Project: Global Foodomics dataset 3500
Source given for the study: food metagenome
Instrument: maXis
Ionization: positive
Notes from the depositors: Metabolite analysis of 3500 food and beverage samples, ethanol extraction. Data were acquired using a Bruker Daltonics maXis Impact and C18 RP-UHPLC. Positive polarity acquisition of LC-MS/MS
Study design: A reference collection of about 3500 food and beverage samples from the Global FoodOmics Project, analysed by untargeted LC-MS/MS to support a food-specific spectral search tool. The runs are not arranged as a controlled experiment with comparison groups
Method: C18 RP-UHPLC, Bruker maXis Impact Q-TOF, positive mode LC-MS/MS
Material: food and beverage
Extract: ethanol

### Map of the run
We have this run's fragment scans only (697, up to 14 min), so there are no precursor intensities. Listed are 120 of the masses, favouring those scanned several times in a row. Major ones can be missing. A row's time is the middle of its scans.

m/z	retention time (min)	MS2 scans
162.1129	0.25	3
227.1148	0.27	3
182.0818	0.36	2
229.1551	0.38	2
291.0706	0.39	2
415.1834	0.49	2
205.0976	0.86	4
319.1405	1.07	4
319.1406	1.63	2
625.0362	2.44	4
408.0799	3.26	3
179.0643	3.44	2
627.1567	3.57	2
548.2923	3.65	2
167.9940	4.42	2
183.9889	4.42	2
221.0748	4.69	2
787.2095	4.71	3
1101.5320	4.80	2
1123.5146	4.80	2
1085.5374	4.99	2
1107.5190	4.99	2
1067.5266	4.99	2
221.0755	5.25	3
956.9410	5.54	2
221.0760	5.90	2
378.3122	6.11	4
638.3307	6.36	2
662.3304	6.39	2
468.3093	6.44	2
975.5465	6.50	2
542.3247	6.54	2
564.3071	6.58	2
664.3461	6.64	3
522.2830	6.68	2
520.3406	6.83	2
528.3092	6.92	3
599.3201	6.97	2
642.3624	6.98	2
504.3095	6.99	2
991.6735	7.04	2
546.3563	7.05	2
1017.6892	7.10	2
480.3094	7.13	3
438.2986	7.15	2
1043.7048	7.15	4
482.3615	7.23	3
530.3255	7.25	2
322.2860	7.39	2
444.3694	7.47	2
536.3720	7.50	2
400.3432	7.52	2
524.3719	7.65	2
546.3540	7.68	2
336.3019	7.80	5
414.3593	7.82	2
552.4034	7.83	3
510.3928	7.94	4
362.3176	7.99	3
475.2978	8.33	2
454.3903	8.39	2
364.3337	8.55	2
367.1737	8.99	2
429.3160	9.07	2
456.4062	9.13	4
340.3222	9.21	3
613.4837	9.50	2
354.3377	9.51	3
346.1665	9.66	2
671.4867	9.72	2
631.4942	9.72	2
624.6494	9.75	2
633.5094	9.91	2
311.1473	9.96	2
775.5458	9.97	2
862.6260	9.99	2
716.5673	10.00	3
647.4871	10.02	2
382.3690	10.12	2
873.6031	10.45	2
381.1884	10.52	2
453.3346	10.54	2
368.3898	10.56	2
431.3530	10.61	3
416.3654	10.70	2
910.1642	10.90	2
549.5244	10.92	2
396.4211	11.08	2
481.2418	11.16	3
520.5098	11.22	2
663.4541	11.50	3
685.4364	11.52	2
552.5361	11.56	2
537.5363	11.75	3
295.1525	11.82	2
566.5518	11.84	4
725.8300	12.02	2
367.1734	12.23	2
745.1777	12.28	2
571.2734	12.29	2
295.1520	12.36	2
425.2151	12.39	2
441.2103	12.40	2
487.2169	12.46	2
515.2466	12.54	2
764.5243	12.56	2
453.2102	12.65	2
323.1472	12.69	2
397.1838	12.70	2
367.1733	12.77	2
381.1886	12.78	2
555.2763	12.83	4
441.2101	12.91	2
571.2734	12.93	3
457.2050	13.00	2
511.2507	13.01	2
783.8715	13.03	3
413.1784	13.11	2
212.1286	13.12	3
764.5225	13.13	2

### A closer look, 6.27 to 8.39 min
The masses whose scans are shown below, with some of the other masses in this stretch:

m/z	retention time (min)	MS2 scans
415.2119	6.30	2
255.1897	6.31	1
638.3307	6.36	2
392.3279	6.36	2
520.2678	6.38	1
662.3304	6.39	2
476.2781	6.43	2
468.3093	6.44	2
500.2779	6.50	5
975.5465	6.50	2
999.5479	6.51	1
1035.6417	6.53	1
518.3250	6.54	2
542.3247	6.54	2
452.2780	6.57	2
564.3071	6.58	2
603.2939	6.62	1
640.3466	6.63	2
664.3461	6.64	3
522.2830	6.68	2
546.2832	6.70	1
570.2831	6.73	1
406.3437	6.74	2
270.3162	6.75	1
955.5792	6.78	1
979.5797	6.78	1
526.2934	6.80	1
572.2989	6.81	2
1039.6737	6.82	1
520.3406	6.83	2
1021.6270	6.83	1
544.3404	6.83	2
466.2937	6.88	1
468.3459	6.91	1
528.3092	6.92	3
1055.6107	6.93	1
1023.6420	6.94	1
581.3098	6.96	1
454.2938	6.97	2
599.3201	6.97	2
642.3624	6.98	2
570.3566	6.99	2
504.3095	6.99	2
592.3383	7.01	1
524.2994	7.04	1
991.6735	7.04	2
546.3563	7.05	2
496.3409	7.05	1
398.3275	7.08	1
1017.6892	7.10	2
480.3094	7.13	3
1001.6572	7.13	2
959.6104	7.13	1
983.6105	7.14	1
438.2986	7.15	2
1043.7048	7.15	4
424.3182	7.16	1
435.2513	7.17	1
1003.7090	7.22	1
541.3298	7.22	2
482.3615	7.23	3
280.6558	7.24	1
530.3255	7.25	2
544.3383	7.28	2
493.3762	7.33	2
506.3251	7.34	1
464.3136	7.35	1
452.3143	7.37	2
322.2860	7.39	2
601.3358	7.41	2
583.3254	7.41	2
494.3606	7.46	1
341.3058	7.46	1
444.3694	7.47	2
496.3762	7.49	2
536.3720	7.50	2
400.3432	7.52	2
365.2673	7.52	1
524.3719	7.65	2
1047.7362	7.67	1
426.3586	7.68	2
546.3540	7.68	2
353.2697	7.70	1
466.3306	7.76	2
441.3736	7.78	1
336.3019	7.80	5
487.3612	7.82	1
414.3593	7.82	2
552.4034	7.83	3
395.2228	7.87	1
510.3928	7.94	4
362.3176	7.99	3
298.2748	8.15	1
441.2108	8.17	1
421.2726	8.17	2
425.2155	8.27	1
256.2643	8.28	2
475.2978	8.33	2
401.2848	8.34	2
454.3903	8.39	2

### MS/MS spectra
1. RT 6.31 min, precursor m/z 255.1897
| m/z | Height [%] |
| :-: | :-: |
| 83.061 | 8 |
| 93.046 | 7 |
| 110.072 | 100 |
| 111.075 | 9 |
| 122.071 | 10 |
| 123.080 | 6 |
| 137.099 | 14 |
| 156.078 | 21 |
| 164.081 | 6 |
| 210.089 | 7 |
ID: Not annotated.

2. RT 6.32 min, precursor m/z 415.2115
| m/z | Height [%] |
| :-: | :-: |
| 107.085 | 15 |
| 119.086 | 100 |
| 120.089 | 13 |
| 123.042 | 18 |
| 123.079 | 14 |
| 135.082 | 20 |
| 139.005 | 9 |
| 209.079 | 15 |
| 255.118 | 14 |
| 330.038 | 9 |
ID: Best ion formula, uncertain: C22H32NaO6+. A better scan would help confirm this.
Peak formulas, by exact mass: 209.079 C9H14NaO4+ | 135.082 C9H11O+ | 123.079 C6H12NaO+ | 119.086 C9H11+

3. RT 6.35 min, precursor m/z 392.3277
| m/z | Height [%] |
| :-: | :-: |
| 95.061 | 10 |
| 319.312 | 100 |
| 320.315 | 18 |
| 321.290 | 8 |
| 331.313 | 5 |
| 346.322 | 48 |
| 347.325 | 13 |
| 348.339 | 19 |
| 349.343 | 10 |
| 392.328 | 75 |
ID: Likely formula C23H41N3O2 ([M+H]+, ion C23H42N3O2+).
Possible structures for C23H41N3O2 [M+H]+ (probability): 0.09 CCCCCCCCC=CCCCCCCCNC(Cc1cnc[nH]1)C(=O)O (in silico) | 0.06 CCCCCCCCCCCCCCCCC1NC(C(=O)O)Cc2[nH]cnc21 (in silico) | 0.85 something else
Peak formulas, by exact mass: 392.328 C23H42N3O2+ (precursor) | 348.339 C22H42N3+ (CO2 lost) | 331.313 C22H39N2+ (CH3NO2 lost) | 319.312 C21H39N2+ (C2H3NO2 lost) | 95.061 C5H7N2+

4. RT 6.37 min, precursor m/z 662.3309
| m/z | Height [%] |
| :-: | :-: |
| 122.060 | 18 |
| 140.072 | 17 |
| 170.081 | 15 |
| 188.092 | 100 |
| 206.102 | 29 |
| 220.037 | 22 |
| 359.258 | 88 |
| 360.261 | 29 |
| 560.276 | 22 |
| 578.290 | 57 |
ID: Best ion formula, uncertain: C31H53NO12P+.
Possible structures for C31H52NO12P [M+H]+ (probability): 0.11 CCC=CCC=CCC=CCC=CCC=CCCCC(=O)OCC(O)COP(=O)(O)OCCNCC1(O)OCC(O)C(O)C1O (in silico) | 0.05 CCC=CCC=CCC=CCC=CCC=CCCCC(=O)OC(CO)COP(=O)(O)OCCNCC1(O)OCC(O)C(O)C1O (in silico) | 0.84 something else
Peak formulas, by exact mass: 578.290 C30H45NO8P+ | 560.276 C27H45O10P+• | 359.258 C23H35O3+ | 220.037 C7H11NO5P+ | 188.092 C8H14NO4+ | 140.072 C7H10NO2+ | 122.060 C7H8NO+

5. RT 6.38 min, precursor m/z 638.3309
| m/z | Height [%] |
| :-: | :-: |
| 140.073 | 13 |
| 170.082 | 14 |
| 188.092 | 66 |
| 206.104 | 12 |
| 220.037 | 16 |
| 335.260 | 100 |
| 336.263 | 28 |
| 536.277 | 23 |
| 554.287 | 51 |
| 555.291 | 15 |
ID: Tentatively Hexosyl LPE 18:3, CCC=CCC=CCC=CCCCCCCCC(=O)OC(CO)COP(=O)(O)OCCNC1OC(CO)C(O)C(O)C1O or a related isomer (C29H52NO12P, [M+H]+). Likely class: Glycerophospholipids.
Possible structures for C29H52NO12P [M+H]+ (probability): 0.19 Hexosyl LPE 18:3, CCC=CCC=CCC=CCCCCCCCC(=O)OC(CO)COP(=O)(O)OCCNC1OC(CO)C(O)C(O)C1O | 0.07 CCC=CCC=CCC=CCCCCCCCC(=O)OCC(O)COP(=O)(O)OCCNCC1(O)OCC(O)C(O)C1O (in silico) | 0.04 CCC=CCC=CCC=CCCCCCCCC(=O)OC(CO)COP(=O)(O)OCCNCC1(O)OCC(O)C(O)C1O (in silico) | 0.70 something else
Peak formulas, by exact mass: 536.277 C25H45O10P+• | 335.260 C21H35O3+ | 220.037 C7H11NO5P+ | 188.092 C8H14NO4+ | 170.082 C8H12NO3+

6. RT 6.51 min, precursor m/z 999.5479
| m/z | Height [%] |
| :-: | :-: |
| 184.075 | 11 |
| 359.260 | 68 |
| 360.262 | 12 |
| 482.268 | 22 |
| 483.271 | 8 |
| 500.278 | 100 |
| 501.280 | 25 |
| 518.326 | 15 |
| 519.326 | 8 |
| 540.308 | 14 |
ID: Tentatively the lipid LPE 20:5 (C25H42NO7P, [2M+H]+). This ion alone may not settle the call.
Peak formulas, by exact mass: 518.326 C26H49NO7P+ | 184.075 C5H15NO4P+

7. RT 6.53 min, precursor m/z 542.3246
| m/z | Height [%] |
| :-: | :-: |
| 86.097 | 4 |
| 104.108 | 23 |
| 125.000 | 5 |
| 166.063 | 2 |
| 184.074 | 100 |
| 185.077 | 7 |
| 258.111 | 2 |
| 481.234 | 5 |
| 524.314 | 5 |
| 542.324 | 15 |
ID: lysophosphatidylcholine; LPC 20:5; C28H48NO7P; [M+H]+. Double-bond position and branching are not determined.
Peak formulas, by exact mass: 542.324 C28H49NO7P+ (precursor) | 524.314 C28H47NO6P+ (H2O lost) | 184.074 C5H15NO4P+ | 125.000 C2H6O4P+ | 104.108 C5H14NO+ | 86.097 C5H12N+

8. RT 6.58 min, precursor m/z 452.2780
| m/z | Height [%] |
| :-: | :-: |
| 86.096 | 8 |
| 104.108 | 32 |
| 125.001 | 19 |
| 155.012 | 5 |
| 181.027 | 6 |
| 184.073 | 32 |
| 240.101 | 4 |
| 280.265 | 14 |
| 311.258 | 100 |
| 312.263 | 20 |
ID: Ion formula C21H43NO7P+; adduct and structure open.

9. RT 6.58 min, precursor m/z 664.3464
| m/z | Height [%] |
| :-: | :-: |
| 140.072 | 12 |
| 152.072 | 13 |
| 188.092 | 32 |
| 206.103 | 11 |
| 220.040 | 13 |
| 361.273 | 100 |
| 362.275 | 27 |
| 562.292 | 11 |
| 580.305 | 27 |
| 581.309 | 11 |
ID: Likely formula C31H54NO12P ([M+H]+, ion C31H55NO12P+).

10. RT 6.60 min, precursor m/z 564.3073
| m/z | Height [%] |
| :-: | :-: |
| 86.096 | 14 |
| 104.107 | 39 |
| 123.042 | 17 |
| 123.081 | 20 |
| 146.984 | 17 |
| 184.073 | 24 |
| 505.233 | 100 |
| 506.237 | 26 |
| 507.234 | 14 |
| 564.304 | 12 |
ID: Elutes with scan 7, and together they fit one molecule, C28H48NO7P, as [M+H]+ there and [M+Na]+ here. So this ion is probably C28H48NNaO7P+.

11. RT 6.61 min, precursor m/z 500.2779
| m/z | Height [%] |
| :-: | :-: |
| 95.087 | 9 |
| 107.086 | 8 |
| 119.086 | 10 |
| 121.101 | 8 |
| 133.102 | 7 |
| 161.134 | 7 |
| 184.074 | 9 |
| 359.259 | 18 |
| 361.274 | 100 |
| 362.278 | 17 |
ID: Comes out with scan 6, and together they fit one molecule, C25H42NO7P, as [2M+H]+ there and [M+H]+ here. Without that clue: Neutral losses: C2H8NO4P to 359.259. Small ions: 161.134 C12H17+, 133.102 C10H13+, 119.086 C9H11+, 107.086 C8H11+, 95.087 C7H11+.

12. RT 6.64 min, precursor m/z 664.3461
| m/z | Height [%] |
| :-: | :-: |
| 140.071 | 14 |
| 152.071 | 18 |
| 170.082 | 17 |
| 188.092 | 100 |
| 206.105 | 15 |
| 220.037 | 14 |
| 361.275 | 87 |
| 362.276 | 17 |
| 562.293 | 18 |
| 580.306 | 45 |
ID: Likely formula C31H54NO12P ([M+H]+, ion C31H55NO12P+).
Possible structures for C31H54NO12P [M+H]+ (probability): 0.13 CCCCCC=CCC=CCC=CCC=CCCCC(=O)OC(CO)COP(=O)(O)OCCNCC1(O)OCC(O)C(O)C1O (in silico) | 0.06 CCCCCC=CCC=CCC=CCC=CCCCC(=O)OCC(O)COP(=O)(O)OCCNCC1(O)OCC(O)C(O)C1O (in silico) | 0.81 something else
Peak formulas, by exact mass: 580.306 C30H47NO8P+ | 562.293 C27H47O10P+• | 361.275 C23H37O3+ | 220.037 C7H11NO5P+ | 188.092 C8H14NO4+ | 170.082 C8H12NO3+ | 152.071 C8H10NO2+ | 140.071 C7H10NO2+

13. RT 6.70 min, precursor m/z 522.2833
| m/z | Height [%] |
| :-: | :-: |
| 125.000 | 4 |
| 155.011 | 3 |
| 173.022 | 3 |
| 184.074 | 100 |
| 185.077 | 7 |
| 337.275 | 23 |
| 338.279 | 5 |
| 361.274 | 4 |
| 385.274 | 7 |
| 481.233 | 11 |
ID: Tentatively the lipid LPS 18:2 (C24H44NO9P, [M+H]+).
Peak formulas, by exact mass: 385.274 C18H42O6P+ | 337.275 C21H37O3+ | 184.074 C5H15NO4P+

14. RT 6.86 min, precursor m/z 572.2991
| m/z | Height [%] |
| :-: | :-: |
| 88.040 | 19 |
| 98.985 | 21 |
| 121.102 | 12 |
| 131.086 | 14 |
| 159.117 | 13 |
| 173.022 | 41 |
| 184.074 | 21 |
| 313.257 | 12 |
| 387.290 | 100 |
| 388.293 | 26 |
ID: Tentatively the lipid LPS 22:5 (C28H46NO9P, [M+H]+).
Peak formulas, by exact mass: 387.290 C25H39O3+ | 184.074 C5H15NO4P+ | 173.022 C3H10O6P+ | 159.117 C12H15+ | 131.086 C10H11+ | 121.102 C9H13+ | 98.985 H4O4P+ | 88.040 C3H6NO2+

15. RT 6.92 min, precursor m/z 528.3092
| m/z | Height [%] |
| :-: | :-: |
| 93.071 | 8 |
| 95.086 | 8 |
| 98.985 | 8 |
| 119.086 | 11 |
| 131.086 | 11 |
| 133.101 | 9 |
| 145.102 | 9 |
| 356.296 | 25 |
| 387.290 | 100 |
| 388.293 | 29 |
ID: Lipid: LPE 22:5 (C27H46NO7P, [M+H]+).
Peak formulas, by exact mass: 387.290 C25H39O3+ | 356.296 C24H38NO+ | 145.102 C11H13+ | 133.101 C10H13+ | 131.086 C10H11+ | 119.086 C9H11+ | 98.985 H4O4P+ | 95.086 C7H11+ | 93.071 C7H9+

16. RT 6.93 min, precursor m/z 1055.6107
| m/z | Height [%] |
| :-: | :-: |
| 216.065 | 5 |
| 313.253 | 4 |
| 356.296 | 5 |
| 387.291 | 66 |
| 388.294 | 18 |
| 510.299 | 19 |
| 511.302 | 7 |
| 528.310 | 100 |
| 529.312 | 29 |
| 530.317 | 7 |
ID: Appears at about the same time as scan 15, and together they fit one molecule, C27H46NO7P, as [M+H]+ there and [2M+H]+ here. That would make the ion C54H93N2O14P2+.

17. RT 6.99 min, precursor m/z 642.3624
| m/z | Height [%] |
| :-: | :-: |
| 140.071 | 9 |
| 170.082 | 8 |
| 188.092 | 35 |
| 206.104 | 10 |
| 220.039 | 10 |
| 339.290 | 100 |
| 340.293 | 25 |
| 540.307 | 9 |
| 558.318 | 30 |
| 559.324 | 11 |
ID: Small ions: 170.082 C8H12NO3+.

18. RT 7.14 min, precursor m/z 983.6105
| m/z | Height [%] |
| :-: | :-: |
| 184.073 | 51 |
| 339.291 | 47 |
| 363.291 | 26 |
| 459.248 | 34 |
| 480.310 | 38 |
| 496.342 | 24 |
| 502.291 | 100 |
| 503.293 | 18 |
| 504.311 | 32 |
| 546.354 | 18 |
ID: Tentatively the lipid LPC 16:2 (C24H46NO7P, [2M+H]+). This ion alone may not settle the call.
Peak formulas, by exact mass: 504.311 C25H47NO7P+ | 496.342 C24H51NO7P+ | 363.291 C23H39O3+ | 339.291 C21H39O3+ | 184.073 C5H15NO4P+

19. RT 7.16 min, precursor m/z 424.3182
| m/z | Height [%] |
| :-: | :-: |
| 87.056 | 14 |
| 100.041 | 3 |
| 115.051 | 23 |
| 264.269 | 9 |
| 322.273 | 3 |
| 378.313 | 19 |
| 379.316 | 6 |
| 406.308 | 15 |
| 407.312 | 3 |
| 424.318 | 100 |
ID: Tentative formulas, best first: C23H42N3O4+ 0.90. The first would be C23H41N3O4 as [M+H]+. Assuming C23H42N3O4+: assigned ions: 406.308 C23H40N3O3+, 378.313 C22H40N3O2+, 322.273 C15H36N3O4+, 264.269 C18H34N+, 115.051 C4H7N2O2+, 100.041 C4H6NO2+, 87.056 C3H7N2O+. Neutral losses: H2O to 406.308.

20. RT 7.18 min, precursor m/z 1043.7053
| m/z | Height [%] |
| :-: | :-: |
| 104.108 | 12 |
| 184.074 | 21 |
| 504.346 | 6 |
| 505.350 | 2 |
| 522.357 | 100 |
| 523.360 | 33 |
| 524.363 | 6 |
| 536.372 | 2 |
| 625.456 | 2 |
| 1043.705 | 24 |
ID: Ion formula C52H105N2O14P2+; adduct and structure open. Some main peaks are unassigned, so the spectrum may be mixed.

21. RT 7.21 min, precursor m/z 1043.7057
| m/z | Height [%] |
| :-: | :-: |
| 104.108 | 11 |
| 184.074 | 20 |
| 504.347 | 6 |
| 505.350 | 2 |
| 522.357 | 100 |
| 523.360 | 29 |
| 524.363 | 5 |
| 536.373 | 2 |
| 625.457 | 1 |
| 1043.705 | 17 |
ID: Ion formula C52H105N2O14P2+; adduct and structure open. Some main peaks are unassigned, so the spectrum may be mixed.

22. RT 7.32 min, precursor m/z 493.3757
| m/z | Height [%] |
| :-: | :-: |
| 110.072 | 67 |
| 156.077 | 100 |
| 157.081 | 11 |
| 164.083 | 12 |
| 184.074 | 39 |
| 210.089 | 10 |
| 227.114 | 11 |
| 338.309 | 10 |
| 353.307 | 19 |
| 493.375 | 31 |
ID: Small ions: 156.077 C6H10N3O2+, 110.072 C5H8N3+. Often a marker: 110.072 (histidine immonium); isomers are possible.

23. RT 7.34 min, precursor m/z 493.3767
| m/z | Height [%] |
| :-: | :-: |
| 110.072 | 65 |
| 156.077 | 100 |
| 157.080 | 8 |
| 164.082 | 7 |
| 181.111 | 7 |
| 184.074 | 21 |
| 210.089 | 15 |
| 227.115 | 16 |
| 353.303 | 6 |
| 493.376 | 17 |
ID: Tentatively CCCCCCCCCCCCCCCCCC(=O)NCCC(=O)NC(Cc1cnc[nH]1)C(=O)O or a related isomer (C27H48N4O4, [M+H]+).
Peak formulas, by exact mass: 493.376 C27H49N4O4+ (precursor) | 227.115 C9H15N4O3+ | 210.089 C9H12N3O3+ | 164.082 C8H10N3O+ | 156.077 C6H10N3O2+ | 110.072 C5H8N3+

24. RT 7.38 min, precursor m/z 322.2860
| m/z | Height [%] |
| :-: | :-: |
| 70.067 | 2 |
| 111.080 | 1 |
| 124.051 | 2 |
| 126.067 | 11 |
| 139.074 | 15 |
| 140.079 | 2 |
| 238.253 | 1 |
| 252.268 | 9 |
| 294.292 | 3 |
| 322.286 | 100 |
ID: Best ion formula, uncertain: C19H36N3O+.
Peak formulas, by exact mass: 322.286 C19H36N3O+ (precursor) | 294.292 C18H36N3+ (CO lost) | 238.253 C16H32N+ (C3H4N2O lost) | 139.074 C6H9N3O+• | 126.067 C5H8N3O+ | 124.051 C5H6N3O+ | 111.080 C7H11O+

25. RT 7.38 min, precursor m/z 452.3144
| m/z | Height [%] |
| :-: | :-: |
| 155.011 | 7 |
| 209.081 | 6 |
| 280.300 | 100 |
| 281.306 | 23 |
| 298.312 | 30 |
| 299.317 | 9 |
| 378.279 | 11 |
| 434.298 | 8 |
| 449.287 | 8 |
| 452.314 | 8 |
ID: Best ion formula, uncertain: C22H47NO6P+. A better scan would help confirm this.
Peak formulas, by exact mass: 452.314 C22H47NO6P+ (precursor) | 378.279 C19H41NO4P+ (C3H6O2 lost) | 298.312 C19H40NO+ | 280.300 C19H38N+ | 155.011 C3H8O5P+

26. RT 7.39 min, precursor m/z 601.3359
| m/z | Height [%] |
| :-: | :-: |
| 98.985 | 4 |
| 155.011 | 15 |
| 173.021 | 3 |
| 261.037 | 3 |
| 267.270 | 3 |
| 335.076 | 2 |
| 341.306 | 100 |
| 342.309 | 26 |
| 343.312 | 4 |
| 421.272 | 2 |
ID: Probably LPI 18:0, C27H53O12P, as [M+H]+.
Peak formulas, by exact mass: 341.306 C21H41O3+ | 155.011 C3H8O5P+ | 98.985 H4O4P+

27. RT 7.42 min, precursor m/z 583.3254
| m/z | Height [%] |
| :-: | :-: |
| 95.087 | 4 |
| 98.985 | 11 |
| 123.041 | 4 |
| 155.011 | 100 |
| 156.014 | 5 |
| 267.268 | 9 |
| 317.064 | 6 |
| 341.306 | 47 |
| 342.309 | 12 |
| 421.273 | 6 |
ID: Probably LPI 18:0, C27H53O12P, as [M+H-H2O]+.
Peak formulas, by exact mass: 421.273 C21H42O6P+ | 341.306 C21H41O3+ | 317.064 C9H18O10P+ | 155.011 C3H8O5P+ | 98.985 H4O4P+

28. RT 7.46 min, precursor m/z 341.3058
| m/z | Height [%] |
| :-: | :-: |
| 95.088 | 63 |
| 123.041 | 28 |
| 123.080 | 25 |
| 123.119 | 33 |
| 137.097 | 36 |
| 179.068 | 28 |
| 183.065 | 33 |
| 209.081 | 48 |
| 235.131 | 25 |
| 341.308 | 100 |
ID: Small ions: 137.097 C9H13O+.

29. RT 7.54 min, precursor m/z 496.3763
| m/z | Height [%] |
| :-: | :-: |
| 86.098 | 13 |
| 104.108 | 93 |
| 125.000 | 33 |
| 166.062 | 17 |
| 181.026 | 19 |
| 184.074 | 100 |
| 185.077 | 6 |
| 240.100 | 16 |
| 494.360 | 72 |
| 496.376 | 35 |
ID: Tentatively the lipid LPC O-17:0 (C25H54NO6P, [M+H]+). A better scan would help confirm this.
Peak formulas, by exact mass: 496.376 C25H55NO6P+ (precursor) | 240.100 C8H19NO5P+ | 184.074 C5H15NO4P+ | 181.026 C5H10O5P+ | 166.062 C9H10O3+• | 125.000 C2H6O4P+ | 104.108 C5H14NO+ | 86.098 C5H12N+

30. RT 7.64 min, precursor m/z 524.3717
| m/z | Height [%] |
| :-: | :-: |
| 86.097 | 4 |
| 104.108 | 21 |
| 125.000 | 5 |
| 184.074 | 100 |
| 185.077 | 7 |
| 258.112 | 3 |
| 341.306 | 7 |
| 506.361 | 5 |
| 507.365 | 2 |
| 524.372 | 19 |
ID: Lipid: LPC 18:0 (C26H54NO7P, [M+H]+).
Peak formulas, by exact mass: 524.372 C26H55NO7P+ (precursor) | 341.306 C21H41O3+ | 184.074 C5H15NO4P+ | 125.000 C2H6O4P+ | 104.108 C5H14NO+

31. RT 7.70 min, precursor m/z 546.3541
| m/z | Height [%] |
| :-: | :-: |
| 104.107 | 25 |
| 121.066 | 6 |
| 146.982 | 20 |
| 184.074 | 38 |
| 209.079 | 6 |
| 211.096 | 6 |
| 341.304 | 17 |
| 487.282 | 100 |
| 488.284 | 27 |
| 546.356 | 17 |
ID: Comes out with scan 30, and the two masses fit one molecule, C26H54NO7P, as [M+H]+ there and [M+Na]+ here. Tentatively the lipid LPC 18:0 (C26H54NO7P, [M+Na]+).
Peak formulas, by exact mass: 546.356 C26H54NNaO7P+ (precursor) | 487.282 C23H45NaO7P+ (C3H9N lost) | 146.982 C2H5NaO4P+ | 121.066 C8H9O+ | 104.107 C5H14NO+

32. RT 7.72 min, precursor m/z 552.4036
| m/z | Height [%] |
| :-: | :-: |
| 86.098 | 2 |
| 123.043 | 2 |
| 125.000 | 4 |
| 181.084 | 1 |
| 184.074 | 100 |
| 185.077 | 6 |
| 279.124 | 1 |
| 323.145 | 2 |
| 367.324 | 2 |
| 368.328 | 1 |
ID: Likely formula C28H58NO7P ([M+H]+, ion C28H59NO7P+). Likely class: Glycerophospholipids.
Peak formulas, by exact mass: 184.074 C5H15NO4P+

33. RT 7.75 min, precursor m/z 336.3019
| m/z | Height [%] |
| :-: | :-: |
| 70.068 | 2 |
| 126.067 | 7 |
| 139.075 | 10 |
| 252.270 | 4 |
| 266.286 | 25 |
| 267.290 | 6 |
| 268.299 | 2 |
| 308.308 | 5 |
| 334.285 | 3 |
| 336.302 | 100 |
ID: Likely formula C20H37N3O ([M+H]+, ion C20H38N3O+).
Peak formulas, by exact mass: 336.302 C20H38N3O+ (precursor) | 308.308 C19H38N3+ (CO lost) | 266.286 C18H36N+ (C2H2N2O lost) | 252.270 C17H34N+ (C3H4N2O lost) | 139.075 C6H9N3O+• | 126.067 C5H8N3O+

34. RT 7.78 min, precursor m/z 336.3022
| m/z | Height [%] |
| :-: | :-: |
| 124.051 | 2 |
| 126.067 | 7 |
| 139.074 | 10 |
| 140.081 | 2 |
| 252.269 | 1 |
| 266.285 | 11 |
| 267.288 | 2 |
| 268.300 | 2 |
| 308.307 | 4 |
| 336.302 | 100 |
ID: Likely formula C20H37N3O ([M+H]+, ion C20H38N3O+).
Peak formulas, by exact mass: 336.302 C20H38N3O+ (precursor) | 308.307 C19H38N3+ (CO lost) | 268.300 C18H38N+ (C2N2O lost) | 266.285 C18H36N+ (C2H2N2O lost) | 139.074 C6H9N3O+• | 126.067 C5H8N3O+ | 124.051 C5H6N3O+

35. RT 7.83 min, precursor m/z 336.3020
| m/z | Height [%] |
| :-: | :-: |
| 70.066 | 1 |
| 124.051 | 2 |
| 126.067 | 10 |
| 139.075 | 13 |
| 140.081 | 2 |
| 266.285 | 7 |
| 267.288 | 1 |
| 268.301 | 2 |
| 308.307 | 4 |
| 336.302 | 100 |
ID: Likely formula C20H37N3O ([M+H]+, ion C20H38N3O+).
Peak formulas, by exact mass: 336.302 C20H38N3O+ (precursor) | 308.307 C19H38N3+ (CO lost) | 268.301 C18H38N+ (C2N2O lost) | 266.285 C18H36N+ (C2H2N2O lost) | 139.075 C6H9N3O+• | 126.067 C5H8N3O+ | 124.051 C5H6N3O+ | 70.066 C4H8N+

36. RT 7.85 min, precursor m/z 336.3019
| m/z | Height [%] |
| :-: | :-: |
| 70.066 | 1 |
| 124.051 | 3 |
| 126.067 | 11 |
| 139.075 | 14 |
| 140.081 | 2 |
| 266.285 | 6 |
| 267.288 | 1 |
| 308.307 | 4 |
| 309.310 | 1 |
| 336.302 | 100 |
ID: Likely formula C20H37N3O ([M+H]+, ion C20H38N3O+).
Peak formulas, by exact mass: 336.302 C20H38N3O+ (precursor) | 308.307 C19H38N3+ (CO lost) | 266.285 C18H36N+ (C2H2N2O lost) | 139.075 C6H9N3O+• | 126.067 C5H8N3O+ | 124.051 C5H6N3O+ | 70.066 C4H8N+

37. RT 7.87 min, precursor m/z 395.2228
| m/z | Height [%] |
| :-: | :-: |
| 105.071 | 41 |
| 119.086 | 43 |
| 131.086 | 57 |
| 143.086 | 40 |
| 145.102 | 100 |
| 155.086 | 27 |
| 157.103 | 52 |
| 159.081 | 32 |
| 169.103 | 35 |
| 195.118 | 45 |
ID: Tentatively Bixin, COC(=O)C=CC(C)=CC=CC(C)=CC=CC=C(C)C=CC=C(C)C=CC(=O)O (C25H30O4, [M+H]+).
Possible structures for C25H30O4 [M+H]+ (probability): 0.67 Bixin, COC(=O)C=CC(C)=CC=CC(C)=CC=CC=C(C)C=CC=C(C)C=CC(=O)O | 0.33 something else
Peak formulas, by exact mass: 195.118 C15H15+ | 169.103 C13H13+ | 159.081 C11H11O+ | 155.086 C12H11+ | 145.102 C11H13+ | 143.086 C11H11+ | 131.086 C10H11+ | 119.086 C9H11+

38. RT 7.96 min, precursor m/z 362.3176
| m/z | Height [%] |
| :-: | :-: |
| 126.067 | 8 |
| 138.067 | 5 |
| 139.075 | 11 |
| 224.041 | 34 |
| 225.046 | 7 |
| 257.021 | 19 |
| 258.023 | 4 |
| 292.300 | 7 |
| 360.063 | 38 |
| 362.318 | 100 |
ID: Small ions: 138.067 C6H8N3O+, 126.067 C5H8N3O+.

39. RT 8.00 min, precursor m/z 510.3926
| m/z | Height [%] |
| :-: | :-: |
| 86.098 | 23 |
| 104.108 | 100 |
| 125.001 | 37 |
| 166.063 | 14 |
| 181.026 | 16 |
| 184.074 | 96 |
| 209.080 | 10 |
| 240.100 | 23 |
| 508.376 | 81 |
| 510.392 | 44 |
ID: Likely formula C26H56NO6P ([M+H]+, ion C26H57NO6P+). Likely class: Glycerophospholipids.
Peak formulas, by exact mass: 510.392 C26H57NO6P+ (precursor) | 240.100 C8H19NO5P+ | 184.074 C5H15NO4P+ | 181.026 C5H10O5P+ | 166.063 C5H13NO3P+ | 125.001 C2H6O4P+ | 104.108 C5H14NO+

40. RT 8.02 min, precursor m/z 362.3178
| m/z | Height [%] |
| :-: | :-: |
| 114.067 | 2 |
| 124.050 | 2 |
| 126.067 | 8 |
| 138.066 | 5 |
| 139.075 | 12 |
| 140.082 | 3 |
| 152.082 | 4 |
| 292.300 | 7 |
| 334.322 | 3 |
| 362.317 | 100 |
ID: Tentative formulas, best first: C22H40N3O+ 0.42. Small ions: 152.082 C7H10N3O+, 138.066 C6H8N3O+, 126.067 C5H8N3O+, 114.067 C4H8N3O+.

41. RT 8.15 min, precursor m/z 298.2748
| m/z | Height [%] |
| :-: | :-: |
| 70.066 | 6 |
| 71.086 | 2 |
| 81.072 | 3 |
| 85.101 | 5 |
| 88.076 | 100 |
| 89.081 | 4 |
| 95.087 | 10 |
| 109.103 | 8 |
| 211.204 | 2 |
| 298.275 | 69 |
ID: Likely formula C18H35NO2 ([M+H]+, ion C18H36NO2+).
Possible structures for C18H35NO2 [M+H]+ (probability): 0.36 1-morpholin-4-yltetradecan-1-one, CCCCCCCCCCCCCC(=O)N1CCOCC1 | 0.64 something else
Peak formulas, by exact mass: 298.275 C18H36NO2+ (precursor) | 109.103 C8H13+ | 95.087 C7H11+ | 88.076 C4H10NO+ | 85.101 C6H13+ | 70.066 C4H8N+

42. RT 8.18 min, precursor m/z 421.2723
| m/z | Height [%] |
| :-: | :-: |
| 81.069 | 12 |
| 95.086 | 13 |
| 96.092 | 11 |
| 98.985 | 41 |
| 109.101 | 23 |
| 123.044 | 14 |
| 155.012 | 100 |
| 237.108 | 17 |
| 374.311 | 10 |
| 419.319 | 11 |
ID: Best ion formula, uncertain: C21H42O6P+.
Peak formulas, by exact mass: 155.012 C3H8O5P+ | 109.101 C8H13+ | 98.985 H4O4P+ | 95.086 C7H11+ | 81.069 C6H9+

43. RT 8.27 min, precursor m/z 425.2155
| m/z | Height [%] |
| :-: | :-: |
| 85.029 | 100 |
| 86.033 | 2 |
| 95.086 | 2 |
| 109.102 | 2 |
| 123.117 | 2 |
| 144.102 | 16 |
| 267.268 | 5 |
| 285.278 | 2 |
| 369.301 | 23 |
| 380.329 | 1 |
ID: Best ion formula, uncertain: C20H34NaO8+. This spectrum alone may not be enough to confirm it.
Peak formulas, by exact mass: 85.029 C4H5O2+

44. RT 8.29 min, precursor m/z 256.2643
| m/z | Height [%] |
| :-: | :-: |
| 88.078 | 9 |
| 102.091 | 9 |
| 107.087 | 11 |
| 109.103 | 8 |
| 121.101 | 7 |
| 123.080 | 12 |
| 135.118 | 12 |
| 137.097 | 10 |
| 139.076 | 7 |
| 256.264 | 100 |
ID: Ion formula C16H34NO+; adduct and structure open. A better scan would help confirm this.

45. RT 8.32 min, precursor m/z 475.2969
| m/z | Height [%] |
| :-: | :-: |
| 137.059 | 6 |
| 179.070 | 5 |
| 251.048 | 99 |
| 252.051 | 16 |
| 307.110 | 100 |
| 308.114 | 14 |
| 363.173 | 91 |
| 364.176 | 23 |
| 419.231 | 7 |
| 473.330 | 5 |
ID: Likely formula C28H43O4P ([M+H]+, ion C28H44O4P+).
Peak formulas, by exact mass: 363.173 C20H28O4P+ | 307.110 C16H20O4P+ | 251.048 C12H12O4P+

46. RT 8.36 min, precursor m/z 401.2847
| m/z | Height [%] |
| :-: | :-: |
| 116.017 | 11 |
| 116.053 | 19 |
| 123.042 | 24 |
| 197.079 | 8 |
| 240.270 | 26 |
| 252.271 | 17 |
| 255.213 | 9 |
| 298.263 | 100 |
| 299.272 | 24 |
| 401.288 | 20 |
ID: Tentative formulas, best first: C21H41N2O3S+ 0.18.

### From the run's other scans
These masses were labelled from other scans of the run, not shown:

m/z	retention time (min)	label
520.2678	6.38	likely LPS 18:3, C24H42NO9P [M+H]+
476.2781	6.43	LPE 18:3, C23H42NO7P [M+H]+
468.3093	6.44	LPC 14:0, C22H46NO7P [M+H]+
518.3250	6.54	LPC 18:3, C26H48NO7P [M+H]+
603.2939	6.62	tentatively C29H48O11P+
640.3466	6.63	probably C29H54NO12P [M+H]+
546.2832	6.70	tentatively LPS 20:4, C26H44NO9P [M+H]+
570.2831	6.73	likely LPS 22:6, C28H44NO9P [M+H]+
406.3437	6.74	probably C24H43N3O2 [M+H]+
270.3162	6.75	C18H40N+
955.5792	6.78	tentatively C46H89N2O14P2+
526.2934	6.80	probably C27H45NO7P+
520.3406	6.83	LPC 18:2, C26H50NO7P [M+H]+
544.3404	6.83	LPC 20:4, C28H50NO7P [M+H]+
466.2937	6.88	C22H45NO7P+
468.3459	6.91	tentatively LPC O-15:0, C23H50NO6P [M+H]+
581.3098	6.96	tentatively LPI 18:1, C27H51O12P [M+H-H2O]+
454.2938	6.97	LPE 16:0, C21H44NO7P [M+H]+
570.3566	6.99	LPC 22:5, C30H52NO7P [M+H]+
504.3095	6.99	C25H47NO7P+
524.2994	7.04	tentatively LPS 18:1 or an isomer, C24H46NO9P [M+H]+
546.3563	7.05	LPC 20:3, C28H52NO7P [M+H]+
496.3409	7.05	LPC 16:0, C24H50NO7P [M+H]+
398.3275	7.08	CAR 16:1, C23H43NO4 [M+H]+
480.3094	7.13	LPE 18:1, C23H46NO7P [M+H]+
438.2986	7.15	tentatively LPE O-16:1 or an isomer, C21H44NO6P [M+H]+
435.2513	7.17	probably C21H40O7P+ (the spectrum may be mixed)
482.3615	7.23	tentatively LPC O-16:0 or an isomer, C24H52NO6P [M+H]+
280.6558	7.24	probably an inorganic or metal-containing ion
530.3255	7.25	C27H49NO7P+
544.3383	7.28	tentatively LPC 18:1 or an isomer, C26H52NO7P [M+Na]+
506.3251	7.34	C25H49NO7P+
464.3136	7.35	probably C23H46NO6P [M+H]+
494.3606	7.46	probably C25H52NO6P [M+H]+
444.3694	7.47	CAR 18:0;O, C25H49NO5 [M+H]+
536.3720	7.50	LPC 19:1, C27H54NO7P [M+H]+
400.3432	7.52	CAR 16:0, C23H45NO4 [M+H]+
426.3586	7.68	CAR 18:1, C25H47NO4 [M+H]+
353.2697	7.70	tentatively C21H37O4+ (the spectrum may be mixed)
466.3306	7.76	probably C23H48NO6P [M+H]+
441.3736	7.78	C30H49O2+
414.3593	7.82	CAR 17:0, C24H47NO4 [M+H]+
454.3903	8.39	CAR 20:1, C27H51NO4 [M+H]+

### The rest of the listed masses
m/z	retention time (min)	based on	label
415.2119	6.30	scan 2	tentatively C22H32NaO6+
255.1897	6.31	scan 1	unknown
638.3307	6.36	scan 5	tentatively Hexosyl LPE 18:3 or an isomer, C29H52NO12P [M+H]+
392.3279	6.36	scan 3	probably C23H41N3O2 [M+H]+
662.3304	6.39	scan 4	tentatively C31H53NO12P+
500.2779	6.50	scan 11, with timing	probably [M+H]+ of the molecule that gives 999.5479 (tentatively LPE 20:5)
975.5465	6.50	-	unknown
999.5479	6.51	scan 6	tentatively LPE 20:5, C25H42NO7P [2M+H]+
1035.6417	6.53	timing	probably [2M+H]+ of the molecule that gives 518.3250 (LPC 18:3)
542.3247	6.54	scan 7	LPC 20:5, C28H48NO7P [M+H]+
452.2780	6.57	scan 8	probably C21H43NO7P+
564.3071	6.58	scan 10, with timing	probably [M+Na]+ of the molecule that gives 542.3247 (LPC 20:5)
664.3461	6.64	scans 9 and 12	probably C31H54NO12P [M+H]+
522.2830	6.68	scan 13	tentatively LPS 18:2, C24H44NO9P [M+H]+
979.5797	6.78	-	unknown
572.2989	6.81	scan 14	tentatively LPS 22:5, C28H46NO9P [M+H]+
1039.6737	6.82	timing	probably [2M+H]+ of the molecule that gives 520.3406 (LPC 18:2)
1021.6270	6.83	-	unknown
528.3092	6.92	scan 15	LPE 22:5, C27H46NO7P [M+H]+
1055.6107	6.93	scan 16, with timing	probably [2M+H]+ of the molecule that gives 528.3092 (LPE 22:5)
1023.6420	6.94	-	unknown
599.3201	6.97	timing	probably [M+H]+ of the molecule that gives 581.3098 (tentatively LPI 18:1)
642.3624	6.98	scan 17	unknown
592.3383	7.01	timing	probably [M+Na]+ of the molecule that gives 570.3566 (LPC 22:5)
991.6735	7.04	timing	probably [2M+H]+ of the molecule that gives 496.3409 (LPC 16:0)
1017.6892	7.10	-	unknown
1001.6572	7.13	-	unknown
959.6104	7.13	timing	probably [2M+H]+ of the molecule that gives 480.3094 (LPE 18:1)
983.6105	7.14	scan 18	tentatively LPC 16:2, C24H46NO7P [2M+H]+
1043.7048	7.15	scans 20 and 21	probably C52H105N2O14P2+ (the spectrum may be mixed)
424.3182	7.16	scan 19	unknown
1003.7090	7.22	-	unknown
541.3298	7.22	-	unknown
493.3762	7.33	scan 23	tentatively CCCCCCCCCCCCCCCCCC(=O)NCCC(=O)NC(Cc1cnc[nH]1)C(=O)O or an isomer, C27H48N4O4 [M+H]+
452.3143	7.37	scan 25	tentatively C22H47NO6P+
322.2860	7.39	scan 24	tentatively C19H36N3O+
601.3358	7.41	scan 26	likely LPI 18:0, C27H53O12P [M+H]+
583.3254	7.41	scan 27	likely LPI 18:0, C27H53O12P [M+H-H2O]+
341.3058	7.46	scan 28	unknown
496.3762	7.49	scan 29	tentatively LPC O-17:0, C25H54NO6P [M+H]+
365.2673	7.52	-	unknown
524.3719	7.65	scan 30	LPC 18:0, C26H54NO7P [M+H]+
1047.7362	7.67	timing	probably [2M+H]+ of the molecule that gives 524.3719 (LPC 18:0)
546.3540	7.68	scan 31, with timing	probably [M+Na]+ of the molecule that gives 524.3719 (LPC 18:0)
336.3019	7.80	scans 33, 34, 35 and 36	probably C20H37N3O [M+H]+
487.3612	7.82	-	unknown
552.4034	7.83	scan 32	probably C28H58NO7P [M+H]+
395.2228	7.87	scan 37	tentatively Bixin, C25H30O4 [M+H]+
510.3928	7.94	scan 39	probably C26H56NO6P [M+H]+
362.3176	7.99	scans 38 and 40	unknown
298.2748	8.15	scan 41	probably C18H35NO2 [M+H]+
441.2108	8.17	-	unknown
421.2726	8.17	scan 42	tentatively C21H42O6P+
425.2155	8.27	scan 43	tentatively C20H34NaO8+
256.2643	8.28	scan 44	probably C16H34NO+
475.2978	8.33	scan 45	probably C28H43O4P [M+H]+
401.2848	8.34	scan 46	unknown

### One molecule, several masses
- At 6.51 min, 2 masses probably come from one molecule, tentatively LPE 20:5 (C25H42NO7P): 999.5479 [2M+H]+ and 500.2779 [M+H]+.
- At 6.54 min, 2 masses probably come from one molecule, LPC 18:3 (C26H48NO7P): 518.3250 [M+H]+ and 1035.6417 [2M+H]+.
- At 6.54 min, 2 masses probably come from one molecule, LPC 20:5 (C28H48NO7P): 542.3247 [M+H]+ and 564.3071 [M+Na]+.
- At 6.83 min, 2 masses probably come from one molecule, LPC 18:2 (C26H50NO7P): 520.3406 [M+H]+ and 1039.6737 [2M+H]+.
- At 6.92 min, 2 masses probably come from one molecule, LPE 22:5 (C27H46NO7P): 528.3092 [M+H]+ and 1055.6107 [2M+H]+.
- At 6.96 min, 2 masses probably come from one molecule, tentatively LPI 18:1 (C27H51O12P): 581.3098 [M+H-H2O]+ and 599.3201 [M+H]+.
- At 6.99 min, 2 masses probably come from one molecule, LPC 22:5 (C30H52NO7P): 570.3566 [M+H]+ and 592.3383 [M+Na]+.
- At 7.05 min, 2 masses probably come from one molecule, LPC 16:0 (C24H50NO7P): 496.3409 [M+H]+ and 991.6735 [2M+H]+.
- At 7.13 min, 2 masses probably come from one molecule, LPE 18:1 (C23H46NO7P): 480.3094 [M+H]+ and 959.6104 [2M+H]+.
- At 7.65 min, 3 masses probably come from one molecule, LPC 18:0 (C26H54NO7P): 524.3719 [M+H]+, 546.3540 [M+Na]+ and 1047.7362 [2M+H]+.